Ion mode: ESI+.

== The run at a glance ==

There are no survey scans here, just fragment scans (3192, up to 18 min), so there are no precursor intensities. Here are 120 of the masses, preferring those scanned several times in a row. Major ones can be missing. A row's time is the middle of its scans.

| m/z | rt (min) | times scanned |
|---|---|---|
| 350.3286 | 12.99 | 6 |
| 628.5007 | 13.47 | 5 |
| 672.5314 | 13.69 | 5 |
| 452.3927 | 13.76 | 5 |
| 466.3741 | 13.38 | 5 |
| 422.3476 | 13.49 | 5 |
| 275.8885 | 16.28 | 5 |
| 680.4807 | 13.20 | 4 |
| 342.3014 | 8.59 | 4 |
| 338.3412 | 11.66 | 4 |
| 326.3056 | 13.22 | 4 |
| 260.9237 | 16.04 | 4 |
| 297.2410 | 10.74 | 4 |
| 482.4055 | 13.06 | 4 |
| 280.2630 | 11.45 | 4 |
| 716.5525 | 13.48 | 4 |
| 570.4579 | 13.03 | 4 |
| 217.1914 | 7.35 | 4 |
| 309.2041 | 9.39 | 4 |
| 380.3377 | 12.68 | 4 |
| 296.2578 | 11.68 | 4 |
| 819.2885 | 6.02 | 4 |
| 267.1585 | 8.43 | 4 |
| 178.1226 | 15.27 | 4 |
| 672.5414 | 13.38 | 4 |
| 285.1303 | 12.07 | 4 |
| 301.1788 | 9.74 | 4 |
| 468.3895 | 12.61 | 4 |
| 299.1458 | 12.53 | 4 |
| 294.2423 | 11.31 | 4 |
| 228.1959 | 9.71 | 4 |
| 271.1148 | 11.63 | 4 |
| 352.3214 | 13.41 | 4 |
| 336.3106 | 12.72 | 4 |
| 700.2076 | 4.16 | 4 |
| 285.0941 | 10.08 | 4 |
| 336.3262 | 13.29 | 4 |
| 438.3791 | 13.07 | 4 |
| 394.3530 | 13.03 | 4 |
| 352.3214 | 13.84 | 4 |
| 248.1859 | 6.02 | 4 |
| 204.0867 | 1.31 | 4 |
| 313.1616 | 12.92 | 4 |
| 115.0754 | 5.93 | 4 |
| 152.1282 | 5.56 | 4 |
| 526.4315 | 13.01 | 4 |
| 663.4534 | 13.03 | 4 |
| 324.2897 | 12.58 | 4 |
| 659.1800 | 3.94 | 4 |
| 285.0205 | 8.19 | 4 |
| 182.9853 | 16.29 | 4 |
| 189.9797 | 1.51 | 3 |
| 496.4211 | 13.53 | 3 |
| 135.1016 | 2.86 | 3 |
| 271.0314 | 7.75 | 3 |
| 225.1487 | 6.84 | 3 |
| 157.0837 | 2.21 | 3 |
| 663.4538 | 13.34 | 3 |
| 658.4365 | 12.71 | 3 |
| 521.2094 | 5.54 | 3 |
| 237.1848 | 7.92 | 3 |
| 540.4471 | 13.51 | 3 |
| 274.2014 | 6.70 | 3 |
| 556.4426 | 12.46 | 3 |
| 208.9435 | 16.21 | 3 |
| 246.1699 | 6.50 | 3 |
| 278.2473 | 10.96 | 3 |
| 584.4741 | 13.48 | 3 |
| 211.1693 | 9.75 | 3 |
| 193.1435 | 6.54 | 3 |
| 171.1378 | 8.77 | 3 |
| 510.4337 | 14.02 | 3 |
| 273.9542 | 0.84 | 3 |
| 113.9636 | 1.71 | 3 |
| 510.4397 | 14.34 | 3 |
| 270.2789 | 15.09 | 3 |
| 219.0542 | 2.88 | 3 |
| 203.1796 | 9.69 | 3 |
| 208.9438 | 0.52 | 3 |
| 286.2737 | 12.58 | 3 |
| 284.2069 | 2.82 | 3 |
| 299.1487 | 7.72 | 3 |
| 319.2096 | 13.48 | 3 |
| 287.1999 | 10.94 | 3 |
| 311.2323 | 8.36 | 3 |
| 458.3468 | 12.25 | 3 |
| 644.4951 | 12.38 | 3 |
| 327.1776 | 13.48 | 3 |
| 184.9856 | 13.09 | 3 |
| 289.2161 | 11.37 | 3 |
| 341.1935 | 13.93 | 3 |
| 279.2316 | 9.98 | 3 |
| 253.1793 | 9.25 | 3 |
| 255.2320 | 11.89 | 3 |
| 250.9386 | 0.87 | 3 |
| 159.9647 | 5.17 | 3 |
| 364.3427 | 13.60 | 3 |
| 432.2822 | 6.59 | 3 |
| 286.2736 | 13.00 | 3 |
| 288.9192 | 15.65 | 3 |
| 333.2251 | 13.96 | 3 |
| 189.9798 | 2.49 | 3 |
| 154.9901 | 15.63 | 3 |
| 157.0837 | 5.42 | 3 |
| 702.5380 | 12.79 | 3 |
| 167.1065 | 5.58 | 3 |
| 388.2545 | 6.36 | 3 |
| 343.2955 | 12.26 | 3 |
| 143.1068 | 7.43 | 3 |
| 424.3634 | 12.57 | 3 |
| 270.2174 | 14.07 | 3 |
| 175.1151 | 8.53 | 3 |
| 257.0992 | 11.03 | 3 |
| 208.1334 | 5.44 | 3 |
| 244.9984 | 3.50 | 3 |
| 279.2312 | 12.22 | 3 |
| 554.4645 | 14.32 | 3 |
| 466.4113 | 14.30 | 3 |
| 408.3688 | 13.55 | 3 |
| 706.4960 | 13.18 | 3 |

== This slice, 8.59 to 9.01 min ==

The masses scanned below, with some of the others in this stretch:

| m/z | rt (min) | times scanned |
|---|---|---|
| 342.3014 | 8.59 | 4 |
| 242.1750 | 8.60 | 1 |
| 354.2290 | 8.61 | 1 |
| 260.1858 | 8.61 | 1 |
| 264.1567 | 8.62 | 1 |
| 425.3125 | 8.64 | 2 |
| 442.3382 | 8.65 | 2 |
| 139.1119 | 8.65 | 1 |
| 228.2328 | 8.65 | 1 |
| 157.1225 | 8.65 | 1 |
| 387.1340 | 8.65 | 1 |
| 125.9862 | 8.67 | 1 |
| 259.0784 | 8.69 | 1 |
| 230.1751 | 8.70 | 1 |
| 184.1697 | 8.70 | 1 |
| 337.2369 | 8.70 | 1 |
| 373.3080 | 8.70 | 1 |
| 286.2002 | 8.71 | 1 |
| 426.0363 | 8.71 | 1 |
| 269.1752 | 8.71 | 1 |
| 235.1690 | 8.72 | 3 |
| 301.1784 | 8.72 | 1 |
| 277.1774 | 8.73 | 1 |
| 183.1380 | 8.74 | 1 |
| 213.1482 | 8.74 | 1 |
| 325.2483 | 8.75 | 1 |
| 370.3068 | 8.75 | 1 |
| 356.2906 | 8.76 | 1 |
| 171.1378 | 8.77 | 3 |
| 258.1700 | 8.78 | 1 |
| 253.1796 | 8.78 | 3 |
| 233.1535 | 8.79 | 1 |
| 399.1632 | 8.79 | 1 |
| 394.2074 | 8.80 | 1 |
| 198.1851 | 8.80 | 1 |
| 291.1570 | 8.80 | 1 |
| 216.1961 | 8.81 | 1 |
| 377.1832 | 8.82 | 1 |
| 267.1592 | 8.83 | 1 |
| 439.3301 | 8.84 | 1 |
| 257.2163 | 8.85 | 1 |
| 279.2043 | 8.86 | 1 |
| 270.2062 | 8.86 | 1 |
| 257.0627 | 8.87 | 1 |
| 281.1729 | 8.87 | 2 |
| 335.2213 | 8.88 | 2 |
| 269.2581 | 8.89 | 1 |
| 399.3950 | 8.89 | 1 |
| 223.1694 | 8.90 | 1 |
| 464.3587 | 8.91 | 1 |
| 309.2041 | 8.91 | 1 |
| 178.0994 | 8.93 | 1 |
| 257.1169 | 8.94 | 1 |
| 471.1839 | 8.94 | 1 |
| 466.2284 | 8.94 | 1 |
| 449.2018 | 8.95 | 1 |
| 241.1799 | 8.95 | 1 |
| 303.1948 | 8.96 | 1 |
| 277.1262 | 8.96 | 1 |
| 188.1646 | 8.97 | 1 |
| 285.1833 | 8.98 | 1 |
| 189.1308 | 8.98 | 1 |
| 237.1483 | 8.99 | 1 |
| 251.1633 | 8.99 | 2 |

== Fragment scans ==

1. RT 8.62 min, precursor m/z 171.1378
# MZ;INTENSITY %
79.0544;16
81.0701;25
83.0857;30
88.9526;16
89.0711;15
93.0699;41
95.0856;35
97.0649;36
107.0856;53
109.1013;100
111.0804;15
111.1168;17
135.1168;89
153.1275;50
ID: Ion C10H19O2+, likely [M+H]+ of C10H18O2; structure open. (p = 0.97). Likely class: Lactones.
Peak assignments:
  79.0544: C6H7+
  81.0701: C6H9+ loss of C4H10O2
  83.0857: C6H11+ loss of C4H8O2
  93.0699: C7H9+
  95.0856: C7H11+ loss of C3H8O2
  97.0649: C6H9O+ loss of C4H10O
  107.0856: C8H11+
  109.1013: C8H13+ loss of C2H6O2
  111.0804: C7H11O+ loss of C3H8O
  111.1168: C8H15+ loss of C2H4O2
  135.1168: C10H15+ loss of 2 H2O
  153.1275: C10H17O+ loss of H2O

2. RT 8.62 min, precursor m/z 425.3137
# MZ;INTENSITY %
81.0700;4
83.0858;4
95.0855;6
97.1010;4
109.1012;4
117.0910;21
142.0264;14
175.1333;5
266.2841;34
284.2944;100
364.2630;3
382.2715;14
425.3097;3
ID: Ion C20H46N2O5P+, likely [M+H]+ of C20H45N2O5P; structure open. (p = 0.92). Likely class: Organic phosphoric acids and derivatives.
Possible structures for C20H45N2O5P [M+H]+ (probability):
  CCCCCCCCCCCCCCCC(O)C(N)COP(=O)(O)OCCN (in silico) 19%
  something else 81%
Peak assignments:
  81.0700: C6H9+
  95.0855: C7H11+
  117.0910: C6H13O2+
  142.0264: C2H9NO4P+
  266.2841: C18H36N+
  284.2944: C18H38NO+
  382.2715: C18H41NO5P+ loss of C2H5N
  425.3097: C20H46N2O5P+ (precursor)

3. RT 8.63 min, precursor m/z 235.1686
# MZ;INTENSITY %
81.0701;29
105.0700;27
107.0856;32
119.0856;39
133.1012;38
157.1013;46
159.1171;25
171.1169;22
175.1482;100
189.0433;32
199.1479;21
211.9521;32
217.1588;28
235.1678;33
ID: Ion formula C15H23O2+; adduct and structure open. (p = 1.00).
Peak assignments:
  81.0701: C6H9+
  105.0700: C8H9+
  107.0856: C8H11+
  119.0856: C9H11+
  133.1012: C10H13+
  157.1013: C12H13+
  159.1171: C12H15+ loss of C3H8O2
  171.1169: C13H15+
  175.1482: C13H19+ loss of C2H4O2
  199.1479: C15H19+ loss of 2 H2O
  217.1588: C15H21O+ loss of H2O
  235.1678: C15H23O2+ (precursor)

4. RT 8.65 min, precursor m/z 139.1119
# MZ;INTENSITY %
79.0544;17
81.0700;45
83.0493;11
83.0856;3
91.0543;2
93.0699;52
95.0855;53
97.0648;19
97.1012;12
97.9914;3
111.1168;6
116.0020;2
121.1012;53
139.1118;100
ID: Ion formula C9H15O+; adduct and structure open. (p = 1.00).
Peak assignments:
  79.0544: C6H7+ loss of C3H8O
  81.0700: C6H9+ loss of C3H6O
  83.0493: C5H7O+ loss of C4H8
  83.0856: C6H11+ loss of C3H4O
  91.0543: C7H7+
  93.0699: C7H9+ loss of C2H6O
  95.0855: C7H11+ loss of C2H4O
  97.0648: C6H9O+ loss of C3H6
  97.1012: C7H13+ loss of C2H2O
  111.1168: C8H15+ loss of CO
  121.1012: C9H13+ loss of H2O
  139.1118: C9H15O+ (precursor)

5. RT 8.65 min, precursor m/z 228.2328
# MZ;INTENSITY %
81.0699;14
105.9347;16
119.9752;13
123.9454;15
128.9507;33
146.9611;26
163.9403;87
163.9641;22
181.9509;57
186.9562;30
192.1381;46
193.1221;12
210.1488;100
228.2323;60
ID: Tentative composition C14H30NO+. The call may need more than this one scan. Some main peaks are unassigned, so the spectrum may be mixed.

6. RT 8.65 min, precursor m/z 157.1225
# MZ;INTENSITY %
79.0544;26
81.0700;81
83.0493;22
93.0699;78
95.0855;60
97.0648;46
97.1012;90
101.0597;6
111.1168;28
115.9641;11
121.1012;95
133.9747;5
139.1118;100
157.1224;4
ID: Ion C9H17O2+, likely [M+H]+ of C9H16O2; structure open. (p = 0.94).
Possible structures for C9H16O2 [M+H]+ (probability):
  3-Methyl-4-octanolide, CCCCC1OC(=O)CC1C 18%
  4,4-dimethyl-5-propan-2-yloxolan-2-one, CC(C)C1OC(=O)CC1(C)C 6%
  4-butyl-4-methyloxolan-2-one, CCCCC1(C)COC(=O)C1 5%
  something else 71%
Peak assignments:
  79.0544: C6H7+
  81.0700: C6H9+ loss of C3H8O2
  83.0493: C5H7O+ loss of C4H10O
  93.0699: C7H9+
  95.0855: C7H11+ loss of C2H6O2
  97.0648: C6H9O+ loss of C3H8O
  97.1012: C7H13+ loss of C2H4O2
  101.0597: C5H9O2+ loss of C4H8
  111.1168: C8H15+ loss of CH2O2
  121.1012: C9H13+ loss of 2 H2O
  139.1118: C9H15O+ loss of H2O
  157.1224: C9H17O2+ (precursor)

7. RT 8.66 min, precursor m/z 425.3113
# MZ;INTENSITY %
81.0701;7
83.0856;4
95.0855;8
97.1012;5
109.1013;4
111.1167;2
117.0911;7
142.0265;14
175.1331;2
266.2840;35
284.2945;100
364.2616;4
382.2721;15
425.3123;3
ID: Ion C20H46N2O5P+, likely [M+H]+ of C20H45N2O5P; structure open. (p = 0.93). Likely class: Organic phosphoric acids and derivatives.
Possible structures for C20H45N2O5P [M+H]+ (probability):
  CCCCCCCCCCCCCCCC(O)C(N)COP(=O)(O)OCCN (in silico) 19%
  something else 81%
Peak assignments:
  81.0701: C6H9+
  95.0855: C7H11+
  97.1012: C7H13+
  109.1013: C8H13+
  117.0911: C6H13O2+
  142.0265: C2H9NO4P+
  266.2840: C18H36N+
  284.2945: C18H38NO+
  364.2616: C18H39NO4P+ loss of C2H7NO
  382.2721: C18H41NO5P+ loss of C2H5N
  425.3123: C20H46N2O5P+ (precursor)

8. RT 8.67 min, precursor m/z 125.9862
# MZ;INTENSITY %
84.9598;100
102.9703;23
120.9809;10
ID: Probably not a sample metabolite as such: calcium adduct ion, CaC3H4NO2+. (p = 0.65)

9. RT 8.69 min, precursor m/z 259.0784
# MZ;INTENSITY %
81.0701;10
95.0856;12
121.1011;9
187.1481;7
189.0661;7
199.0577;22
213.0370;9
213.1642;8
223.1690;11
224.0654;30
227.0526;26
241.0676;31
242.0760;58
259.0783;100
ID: Mass differences fit H2O to 241.0676, CH4O to 227.0526, C2H6O to 213.0370, C2H4O2 to 199.0577. Tentative formulas, best first: C15H15O2S+ 0.75; C9H16NaO7+ 0.25. If C15H15O2S+: fragments: 241.0676 C15H13OS+, 227.0526 C14H11OS+, 213.0370 C13H9OS+, 199.0577 C13H11S+, 95.0856 C7H11+, 81.0701 C6H9+. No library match.

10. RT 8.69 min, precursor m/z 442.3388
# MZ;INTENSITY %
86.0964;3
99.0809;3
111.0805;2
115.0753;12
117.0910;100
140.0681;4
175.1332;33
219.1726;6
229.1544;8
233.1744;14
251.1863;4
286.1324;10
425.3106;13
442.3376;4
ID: Comes out with scan 2, and together they fit one molecule, C20H45N2O5P, as [M+H]+ there and [M+NH4]+ here. Going by this scan only: Likely PPG (7), CC(O)COC(C)COC(C)COC(C)COC(C)COC(C)COC(C)CO (C21H44O8, [M+NH4]+). (p = 0.74). Likely class: Organooxygen compounds.
Possible structures for C21H44O8 [M+NH4]+ (probability):
  PPG (7), CC(O)COC(C)COC(C)COC(C)COC(C)COC(C)COC(C)CO 74%
  CC(O)COCC(C)OCC(C)OCC(C)OCC(C)OCC(C)OCC(C)O 4%
  something else 22%
Peak assignments:
  115.0753: C6H11O2+
  117.0910: C6H13O2+
  175.1332: C9H19O3+
  233.1744: C12H25O4+
  425.3106: C21H45O8+ loss of NH3
  442.3376: C21H48NO8+ (precursor)

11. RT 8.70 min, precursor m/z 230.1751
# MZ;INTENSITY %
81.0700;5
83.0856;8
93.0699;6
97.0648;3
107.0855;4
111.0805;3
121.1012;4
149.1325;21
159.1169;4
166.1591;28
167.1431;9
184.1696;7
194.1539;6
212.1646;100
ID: Ion C12H24NO3+, likely [M+H]+ of C12H23NO3; structure open. (p = 0.98). Likely class: Fatty Acyls.
Possible structures for C12H23NO3 [M+H]+ (probability):
  12-amino-12-oxododecanoic acid, NC(=O)CCCCCCCCCCC(=O)O (in silico) 21%
  something else 79%
Peak assignments:
  81.0700: C6H9+
  83.0856: C6H11+
  93.0699: C7H9+
  107.0855: C8H11+
  149.1325: C11H17+
  166.1591: C11H20N+ loss of CH2O2 + H2O
  167.1431: C11H19O+ loss of CH5NO2
  184.1696: C11H22NO+ loss of CH2O2
  194.1539: C12H20NO+ loss of 2 H2O
  212.1646: C12H22NO2+ loss of H2O

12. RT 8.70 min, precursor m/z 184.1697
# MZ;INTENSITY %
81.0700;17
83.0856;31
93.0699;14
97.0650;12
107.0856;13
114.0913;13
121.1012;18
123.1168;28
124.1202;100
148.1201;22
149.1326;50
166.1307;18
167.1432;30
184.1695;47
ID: Ion formula C11H22NO+; adduct and structure open. (p = 1.00).
Peak assignments:
  81.0700: C6H9+
  83.0856: C6H11+
  93.0699: C7H9+
  97.0650: C6H9O+ loss of C5H13N
  107.0856: C8H11+
  114.0913: C6H12NO+ loss of C5H10
  121.1012: C9H13+
  123.1168: C9H15+ loss of C2H7NO
  149.1326: C11H17+ loss of H2O + NH3
  167.1432: C11H19O+ loss of NH3
  184.1695: C11H22NO+ (precursor)

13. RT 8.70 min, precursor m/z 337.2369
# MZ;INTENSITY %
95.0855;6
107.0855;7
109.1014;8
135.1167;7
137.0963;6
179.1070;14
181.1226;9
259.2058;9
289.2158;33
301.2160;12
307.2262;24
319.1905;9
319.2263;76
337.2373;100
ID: Ion formula C20H33O4+; adduct and structure open. (p = 0.99).
Peak assignments:
  95.0855: C7H11+
  107.0855: C8H11+
  109.1014: C8H13+
  135.1167: C10H15+
  137.0963: C9H13O+
  179.1070: C11H15O2+
  181.1226: C11H17O2+
  259.2058: C18H27O+ loss of C2H6O3
  289.2158: C19H29O2+ loss of CH4O2
  301.2160: C20H29O2+ loss of 2 H2O
  307.2262: C19H31O3+ loss of CH2O
  319.2263: C20H31O3+ loss of H2O
  337.2373: C20H33O4+ (precursor)

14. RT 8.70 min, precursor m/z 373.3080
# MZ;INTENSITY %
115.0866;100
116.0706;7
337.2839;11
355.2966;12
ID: Ion C20H41N2O4+, likely [M+H]+ of C20H40N2O4; structure open. (p = 1.00). Likely class: Carboxylic acids and derivatives.
Peak assignments:
  115.0866: C5H11N2O+
  116.0706: C5H10NO2+
  337.2839: C20H37N2O2+ loss of 2 H2O
  355.2966: C20H39N2O3+ loss of H2O

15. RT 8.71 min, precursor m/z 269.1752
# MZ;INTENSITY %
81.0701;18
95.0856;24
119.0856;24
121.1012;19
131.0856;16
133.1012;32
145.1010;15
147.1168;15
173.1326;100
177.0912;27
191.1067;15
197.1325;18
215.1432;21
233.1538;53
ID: Ion C15H25O4+, likely [M+H]+ of C15H24O4; structure open. (p = 0.96).
Peak assignments:
  81.0701: C6H9+
  95.0856: C7H11+
  119.0856: C9H11+
  121.1012: C9H13+
  131.0856: C10H11+
  133.1012: C10H13+
  145.1010: C11H13+
  147.1168: C11H15+
  173.1326: C13H17+
  191.1067: C12H15O2+
  197.1325: C15H17+
  215.1432: C15H19O+ loss of 3 H2O
  233.1538: C15H21O2+ loss of 2 H2O

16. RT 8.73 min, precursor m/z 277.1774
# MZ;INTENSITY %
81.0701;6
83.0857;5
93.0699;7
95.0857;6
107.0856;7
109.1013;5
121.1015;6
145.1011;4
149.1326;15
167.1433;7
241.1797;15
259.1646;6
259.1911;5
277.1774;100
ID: Tentative composition C15H26NaO3+. (p = 0.59).
Peak assignments:
  81.0701: C6H9+
  83.0857: C6H11+
  93.0699: C7H9+
  95.0857: C7H11+
  107.0856: C8H11+
  109.1013: C8H13+
  121.1015: C9H13+
  145.1011: C11H13+
  149.1326: C11H17+
  167.1433: C11H19O+
  241.1797: C14H25O3+ loss of CHNa
  277.1774: C15H26NaO3+ (precursor)

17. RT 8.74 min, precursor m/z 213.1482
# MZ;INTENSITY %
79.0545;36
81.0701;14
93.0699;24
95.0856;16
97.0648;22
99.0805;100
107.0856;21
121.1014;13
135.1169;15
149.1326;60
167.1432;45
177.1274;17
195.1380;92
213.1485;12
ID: Elutes with scan 11, and together they fit one molecule, C12H23NO3, as [M+H]+ there and [M+H-NH3]+ here. So this ion is probably C12H21O3+.
Peak assignments:
  79.0545: C6H7+
  81.0701: C6H9+
  93.0699: C7H9+
  95.0856: C7H11+
  97.0648: C6H9O+
  99.0805: C6H11O+
  107.0856: C8H11+
  121.1014: C9H13+ loss of C3H8O3
  135.1169: C10H15+ loss of C2H6O3
  149.1326: C11H17+ loss of CH2O2 + H2O
  167.1432: C11H19O+ loss of CH2O2
  177.1274: C12H17O+ loss of 2 H2O
  195.1380: C12H19O2+ loss of H2O
  213.1485: C12H21O3+ (precursor)

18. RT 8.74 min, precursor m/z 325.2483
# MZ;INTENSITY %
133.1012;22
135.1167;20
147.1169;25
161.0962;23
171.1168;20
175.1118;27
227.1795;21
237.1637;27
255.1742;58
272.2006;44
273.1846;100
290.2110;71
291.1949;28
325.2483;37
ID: Mass differences fit H2O + NH3 to 290.2110. Tentative formulas, best first: C18H33N2O3+ 0.59. If right, neutral C18H32N2O3, [M+H]+. If C18H33N2O3+: fragments: 290.2110 C18H28NO2+, 272.2006 C18H26NO+, 227.1795 C17H23+, 175.1118 C12H15O+, 171.1168 C13H15+, 161.0962 C11H13O+, 147.1169 C11H15+, 135.1167 C10H15+, 133.1012 C10H13+. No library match.

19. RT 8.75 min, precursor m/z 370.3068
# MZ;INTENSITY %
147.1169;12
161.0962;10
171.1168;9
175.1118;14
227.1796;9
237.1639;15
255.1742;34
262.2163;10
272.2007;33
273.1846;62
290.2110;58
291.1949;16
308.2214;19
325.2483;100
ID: Mass differences fit C2H7N to 325.2483. Small ions: 147.1169 C11H15+. Formula: undetermined. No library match.

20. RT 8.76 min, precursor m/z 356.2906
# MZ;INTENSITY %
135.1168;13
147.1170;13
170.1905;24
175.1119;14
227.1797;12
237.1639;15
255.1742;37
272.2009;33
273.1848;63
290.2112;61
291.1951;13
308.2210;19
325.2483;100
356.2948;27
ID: Mass differences fit CH5N to 325.2483. Small ions: 170.1905 C11H24N+, 147.1170 C11H15+, 135.1168 C10H15+. Formula: undetermined. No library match.

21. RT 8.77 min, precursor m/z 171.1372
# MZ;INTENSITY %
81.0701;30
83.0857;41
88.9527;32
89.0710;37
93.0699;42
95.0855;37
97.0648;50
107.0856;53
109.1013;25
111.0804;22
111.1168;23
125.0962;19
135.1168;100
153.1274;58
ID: Ion formula C10H19O2+; adduct and structure open. (p = 1.00).
Peak assignments:
  81.0701: C6H9+ loss of C4H10O2
  83.0857: C6H11+ loss of C4H8O2
  93.0699: C7H9+
  95.0855: C7H11+ loss of C3H8O2
  97.0648: C6H9O+ loss of C4H10O
  107.0856: C8H11+
  109.1013: C8H13+ loss of C2H6O2
  111.0804: C7H11O+ loss of C3H8O
  111.1168: C8H15+ loss of C2H4O2
  125.0962: C8H13O+ loss of C2H6O
  135.1168: C10H15+ loss of 2 H2O
  153.1274: C10H17O+ loss of H2O

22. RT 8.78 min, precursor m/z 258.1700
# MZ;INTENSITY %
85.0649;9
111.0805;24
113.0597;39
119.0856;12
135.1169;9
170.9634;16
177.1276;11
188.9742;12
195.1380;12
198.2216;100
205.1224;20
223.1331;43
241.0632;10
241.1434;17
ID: Tentative composition C13H24NO4+. (p = 0.83).
Peak assignments:
  85.0649: C5H9O+
  111.0805: C7H11O+
  113.0597: C6H9O2+
  119.0856: C9H11+
  135.1169: C10H15+
  177.1276: C12H17O+
  195.1380: C12H19O2+ loss of CH5NO2
  205.1224: C13H17O2+ loss of 2 H2O + NH3
  223.1331: C13H19O3+ loss of H2O + NH3
  241.1434: C13H21O4+ loss of NH3

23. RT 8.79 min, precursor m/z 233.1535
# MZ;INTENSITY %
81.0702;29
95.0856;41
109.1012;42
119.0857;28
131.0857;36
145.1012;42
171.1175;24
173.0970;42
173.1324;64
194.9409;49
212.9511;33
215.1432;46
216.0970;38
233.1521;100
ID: Elutes with scan 15, and together they fit one molecule, C15H24O4, as [M+H]+ there and [M+H-2H2O]+ here. That would make the ion C15H21O2+.
Peak assignments:
  81.0702: C6H9+
  95.0856: C7H11+
  109.1012: C8H13+
  119.0857: C9H11+
  131.0857: C10H11+
  145.1012: C11H13+ loss of C4H8O2
  171.1175: C13H15+ loss of C2H6O2
  173.0970: C12H13O+ loss of C3H8O
  173.1324: C13H17+ loss of C2H4O2
  215.1432: C15H19O+ loss of H2O
  233.1521: C15H21O2+ (precursor)

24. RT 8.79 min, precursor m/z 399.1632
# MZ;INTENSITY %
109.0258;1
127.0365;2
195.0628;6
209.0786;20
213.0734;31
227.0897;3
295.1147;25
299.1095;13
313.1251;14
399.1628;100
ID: Ion C17H28NaO9+, likely [M+Na]+ of C17H28O9; structure open. (p = 1.00). Likely class: Carboxylic acids and derivatives.
Possible structures for C17H28O9 [M+Na]+ (probability):
  COC(=O)CC(C)OC(=O)CC(C)OC(=O)CC(C)OC(=O)CC(C)O (in silico) 20%
  something else 80%
Peak assignments:
  127.0365: C4H8NaO3+
  195.0628: C8H12NaO4+
  209.0786: C9H14NaO4+
  213.0734: C8H14NaO5+
  227.0897: C9H16NaO5+
  295.1147: C13H20NaO6+
  299.1095: C12H20NaO7+
  313.1251: C13H22NaO7+ loss of C4H6O2
  399.1628: C17H28NaO9+ (precursor)

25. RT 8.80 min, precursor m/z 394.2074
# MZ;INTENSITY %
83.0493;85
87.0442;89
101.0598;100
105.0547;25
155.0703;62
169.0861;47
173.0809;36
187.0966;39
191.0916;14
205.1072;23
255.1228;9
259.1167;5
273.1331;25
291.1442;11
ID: Appears at about the same time as scan 24, and the two masses fit one molecule, C17H28O9, as [M+Na]+ there and [M+NH4]+ here. That would make the ion C17H32NO9+.
Possible structures for C17H28O9 [M+NH4]+ (probability):
  CCC(O)CC(=O)OC(C)CC(=O)OC(C)CC(=O)OC(C)CC(=O)O (in silico) 9%
  COC(=O)CC(C)OC(=O)CC(C)OC(=O)CC(C)OC(=O)CC(C)O (in silico) 3%
  something else 88%
Peak assignments:
  83.0493: C5H7O+
  87.0442: C4H7O2+
  101.0598: C5H9O2+
  105.0547: C4H9O3+
  155.0703: C8H11O3+
  169.0861: C9H13O3+
  173.0809: C8H13O4+
  187.0966: C9H15O4+
  191.0916: C8H15O5+
  205.1072: C9H17O5+
  259.1167: C12H19O6+
  273.1331: C13H21O6+
  291.1442: C13H23O7+

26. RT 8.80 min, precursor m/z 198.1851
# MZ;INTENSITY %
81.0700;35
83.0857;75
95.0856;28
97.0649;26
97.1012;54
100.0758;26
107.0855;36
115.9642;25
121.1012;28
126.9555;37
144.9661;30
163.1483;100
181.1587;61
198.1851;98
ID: Ion formula C12H24NO+; adduct and structure open. (p = 1.00).
Peak assignments:
  81.0700: C6H9+
  83.0857: C6H11+
  95.0856: C7H11+
  97.0649: C6H9O+
  97.1012: C7H13+
  100.0758: C5H10NO+ loss of C7H14
  107.0855: C8H11+
  121.1012: C9H13+
  163.1483: C12H19+ loss of H2O + NH3
  181.1587: C12H21O+ loss of NH3
  198.1851: C12H24NO+ (precursor)

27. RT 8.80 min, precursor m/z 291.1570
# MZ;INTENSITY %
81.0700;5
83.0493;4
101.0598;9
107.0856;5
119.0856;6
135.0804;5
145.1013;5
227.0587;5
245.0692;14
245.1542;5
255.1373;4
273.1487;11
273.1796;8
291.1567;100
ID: Tentative composition C15H24NaO4+. (p = 0.59).
Peak assignments:
  81.0700: C6H9+
  83.0493: C5H7O+
  101.0598: C5H9O2+
  107.0856: C8H11+
  119.0856: C9H11+
  135.0804: C9H11O+
  145.1013: C11H13+
  291.1567: C15H24NaO4+ (precursor)

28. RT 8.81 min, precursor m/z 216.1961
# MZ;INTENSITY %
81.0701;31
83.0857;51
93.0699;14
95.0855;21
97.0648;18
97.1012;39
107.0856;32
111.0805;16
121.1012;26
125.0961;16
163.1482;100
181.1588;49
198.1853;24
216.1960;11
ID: Ion formula C12H26NO2+; adduct and structure open. (p = 1.00).
Peak assignments:
  81.0701: C6H9+
  83.0857: C6H11+
  93.0699: C7H9+
  95.0855: C7H11+
  97.0648: C6H9O+
  97.1012: C7H13+
  107.0856: C8H11+
  111.0805: C7H11O+
  121.1012: C9H13+
  163.1482: C12H19+ loss of 2 H2O + NH3
  181.1588: C12H21O+ loss of H2O + NH3
  198.1853: C12H24NO+ loss of H2O
  216.1960: C12H26NO2+ (precursor)

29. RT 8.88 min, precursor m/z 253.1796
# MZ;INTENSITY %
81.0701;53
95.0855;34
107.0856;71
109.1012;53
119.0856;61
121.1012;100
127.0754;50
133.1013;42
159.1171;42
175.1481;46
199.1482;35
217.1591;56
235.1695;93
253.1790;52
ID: Ion formula C15H25O3+; adduct and structure open. (p = 1.00).
Peak assignments:
  81.0701: C6H9+
  95.0855: C7H11+
  107.0856: C8H11+
  109.1012: C8H13+
  119.0856: C9H11+
  121.1012: C9H13+
  127.0754: C7H11O2+
  133.1013: C10H13+
  159.1171: C12H15+
  175.1481: C13H19+ loss of C2H6O3
  199.1482: C15H19+ loss of 3 H2O
  217.1591: C15H21O+ loss of 2 H2O
  235.1695: C15H23O2+ loss of H2O
  253.1790: C15H25O3+ (precursor)

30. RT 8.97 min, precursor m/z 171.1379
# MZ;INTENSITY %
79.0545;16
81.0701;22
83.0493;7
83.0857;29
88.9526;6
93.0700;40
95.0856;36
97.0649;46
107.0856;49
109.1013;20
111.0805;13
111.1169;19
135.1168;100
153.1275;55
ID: Ion C10H19O2+, likely [M+H]+ of C10H18O2; structure open. (p = 0.97).
Possible structures for C10H18O2 [M+H]+ (probability):
  3-propan-2-ylheptane-2,6-dione, CC(=O)CCC(C(C)=O)C(C)C 21%
  delta-Decalactone, CCCCCC1CCCC(=O)O1 8%
  decane-2,9-dione, CC(=O)CCCCCCC(C)=O 4%
  something else 67%
Peak assignments:
  79.0545: C6H7+
  81.0701: C6H9+ loss of C4H10O2
  83.0493: C5H7O+ loss of C5H12O
  83.0857: C6H11+ loss of C4H8O2
  93.0700: C7H9+
  95.0856: C7H11+ loss of C3H8O2
  97.0649: C6H9O+ loss of C4H10O
  107.0856: C8H11+
  109.1013: C8H13+ loss of C2H6O2
  111.0805: C7H11O+ loss of C3H8O
  111.1169: C8H15+ loss of C2H4O2
  135.1168: C10H15+ loss of 2 H2O
  153.1275: C10H17O+ loss of H2O

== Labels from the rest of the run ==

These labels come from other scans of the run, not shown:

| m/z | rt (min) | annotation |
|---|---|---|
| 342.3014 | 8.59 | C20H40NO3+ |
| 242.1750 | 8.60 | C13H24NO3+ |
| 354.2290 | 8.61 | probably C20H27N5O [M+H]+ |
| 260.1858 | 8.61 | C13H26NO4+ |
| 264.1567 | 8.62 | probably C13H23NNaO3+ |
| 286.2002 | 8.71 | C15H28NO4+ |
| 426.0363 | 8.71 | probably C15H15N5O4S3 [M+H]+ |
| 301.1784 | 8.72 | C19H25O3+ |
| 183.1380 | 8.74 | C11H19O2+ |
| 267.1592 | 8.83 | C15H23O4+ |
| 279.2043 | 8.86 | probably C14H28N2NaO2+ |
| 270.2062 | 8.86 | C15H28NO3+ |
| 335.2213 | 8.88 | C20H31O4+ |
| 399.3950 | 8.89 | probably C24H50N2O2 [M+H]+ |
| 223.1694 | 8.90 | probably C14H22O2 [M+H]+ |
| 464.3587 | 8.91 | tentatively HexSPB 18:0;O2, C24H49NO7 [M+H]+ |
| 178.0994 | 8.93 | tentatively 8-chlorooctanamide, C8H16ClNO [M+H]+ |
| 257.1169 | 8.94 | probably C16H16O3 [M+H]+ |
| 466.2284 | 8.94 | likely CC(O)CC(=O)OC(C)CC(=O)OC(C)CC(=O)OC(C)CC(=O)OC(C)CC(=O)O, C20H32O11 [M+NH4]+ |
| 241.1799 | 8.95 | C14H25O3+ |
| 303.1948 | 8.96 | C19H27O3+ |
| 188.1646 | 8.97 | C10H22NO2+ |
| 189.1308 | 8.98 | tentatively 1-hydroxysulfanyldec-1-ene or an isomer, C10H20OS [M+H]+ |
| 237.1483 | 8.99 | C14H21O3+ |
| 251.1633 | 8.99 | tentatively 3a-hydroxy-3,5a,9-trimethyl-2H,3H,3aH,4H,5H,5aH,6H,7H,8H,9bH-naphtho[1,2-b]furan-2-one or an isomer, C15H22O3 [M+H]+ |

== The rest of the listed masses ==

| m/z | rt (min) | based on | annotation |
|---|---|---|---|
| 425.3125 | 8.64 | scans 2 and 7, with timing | probably C20H45N2O5P [M+H]+, though it may just be [M+H]+ of the molecule that gives 442.3382 (likely PPG (7)), usually a lab contaminant |
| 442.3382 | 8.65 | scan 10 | likely PPG (7), C21H44O8 [M+NH4]+, usually a lab contaminant |
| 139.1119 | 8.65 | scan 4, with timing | probably [M+H-H2O]+ of the molecule that gives 157.1225 (C9H16O2) |
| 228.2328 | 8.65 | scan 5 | tentatively C14H30NO+ (the spectrum may be mixed) |
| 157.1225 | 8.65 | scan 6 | probably C9H16O2 [M+H]+ |
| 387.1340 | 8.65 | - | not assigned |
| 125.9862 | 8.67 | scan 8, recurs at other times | probably a calcium adduct ion (perhaps background, or a peak's tail) |
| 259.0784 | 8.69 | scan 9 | not assigned |
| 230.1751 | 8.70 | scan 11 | probably C12H23NO3 [M+H]+ |
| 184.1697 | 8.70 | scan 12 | C11H22NO+ |
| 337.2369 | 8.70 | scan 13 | C20H33O4+ |
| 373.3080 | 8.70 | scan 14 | probably C20H40N2O4 [M+H]+ |
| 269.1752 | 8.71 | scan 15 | probably C15H24O4 [M+H]+ |
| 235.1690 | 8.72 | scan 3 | C15H23O2+ |
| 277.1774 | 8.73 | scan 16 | tentatively C15H26NaO3+ |
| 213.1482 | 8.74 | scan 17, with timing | probably [M+H-NH3]+ of the molecule that gives 230.1751 (C12H23NO3) |
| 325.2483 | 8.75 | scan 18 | not assigned |
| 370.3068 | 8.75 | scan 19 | not assigned |
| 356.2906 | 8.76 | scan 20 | not assigned |
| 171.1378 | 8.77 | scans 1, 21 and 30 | probably C10H18O2 [M+H]+ |
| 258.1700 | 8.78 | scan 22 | tentatively C13H24NO4+ |
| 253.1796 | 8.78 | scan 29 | C15H25O3+ |
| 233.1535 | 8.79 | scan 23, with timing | probably [M+H-2H2O]+ of the molecule that gives 269.1752 (C15H24O4) |
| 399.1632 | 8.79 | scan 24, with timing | probably [M+Na]+ of the molecule that gives 394.2074 (C17H28O9) |
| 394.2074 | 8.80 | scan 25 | probably C17H28O9 [M+NH4]+ |
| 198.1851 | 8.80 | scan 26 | C12H24NO+ |
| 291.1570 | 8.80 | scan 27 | tentatively C15H24NaO4+ |
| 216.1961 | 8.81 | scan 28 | C12H26NO2+ |
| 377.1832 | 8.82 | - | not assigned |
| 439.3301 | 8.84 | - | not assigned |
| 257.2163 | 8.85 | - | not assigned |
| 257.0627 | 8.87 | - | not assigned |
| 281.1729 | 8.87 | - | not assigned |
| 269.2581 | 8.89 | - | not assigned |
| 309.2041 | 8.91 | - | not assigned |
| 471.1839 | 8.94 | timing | probably [M+Na]+ of the molecule that gives 466.2284 (C20H32O11) |
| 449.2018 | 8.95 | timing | probably [M+H]+ of the molecule that gives 466.2284 (C20H32O11) |
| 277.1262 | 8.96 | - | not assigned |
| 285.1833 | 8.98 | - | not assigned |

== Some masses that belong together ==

- At 8.65 min, 2 masses probably come from one molecule, C9H16O2: 157.1225 [M+H]+ and 139.1119 [M+H-H2O]+.
- At 8.70 min, 2 masses probably come from one molecule, C12H23NO3: 230.1751 [M+H]+ and 213.1482 [M+H-NH3]+.
- At 8.71 min, 2 masses probably come from one molecule, C15H24O4: 269.1752 [M+H]+ and 233.1535 [M+H-2H2O]+.
- At 8.80 min, 2 masses probably come from one molecule, C17H28O9: 394.2074 [M+NH4]+ and 399.1632 [M+Na]+.
- At 8.94 min, 3 masses probably come from one molecule, likely CC(O)CC(=O)OC(C)CC(=O)OC(C)CC(=O)OC(C)CC(=O)OC(C)CC(=O)O (C20H32O11): 466.2284 [M+NH4]+, 449.2018 [M+H]+ and 471.1839 [M+Na]+.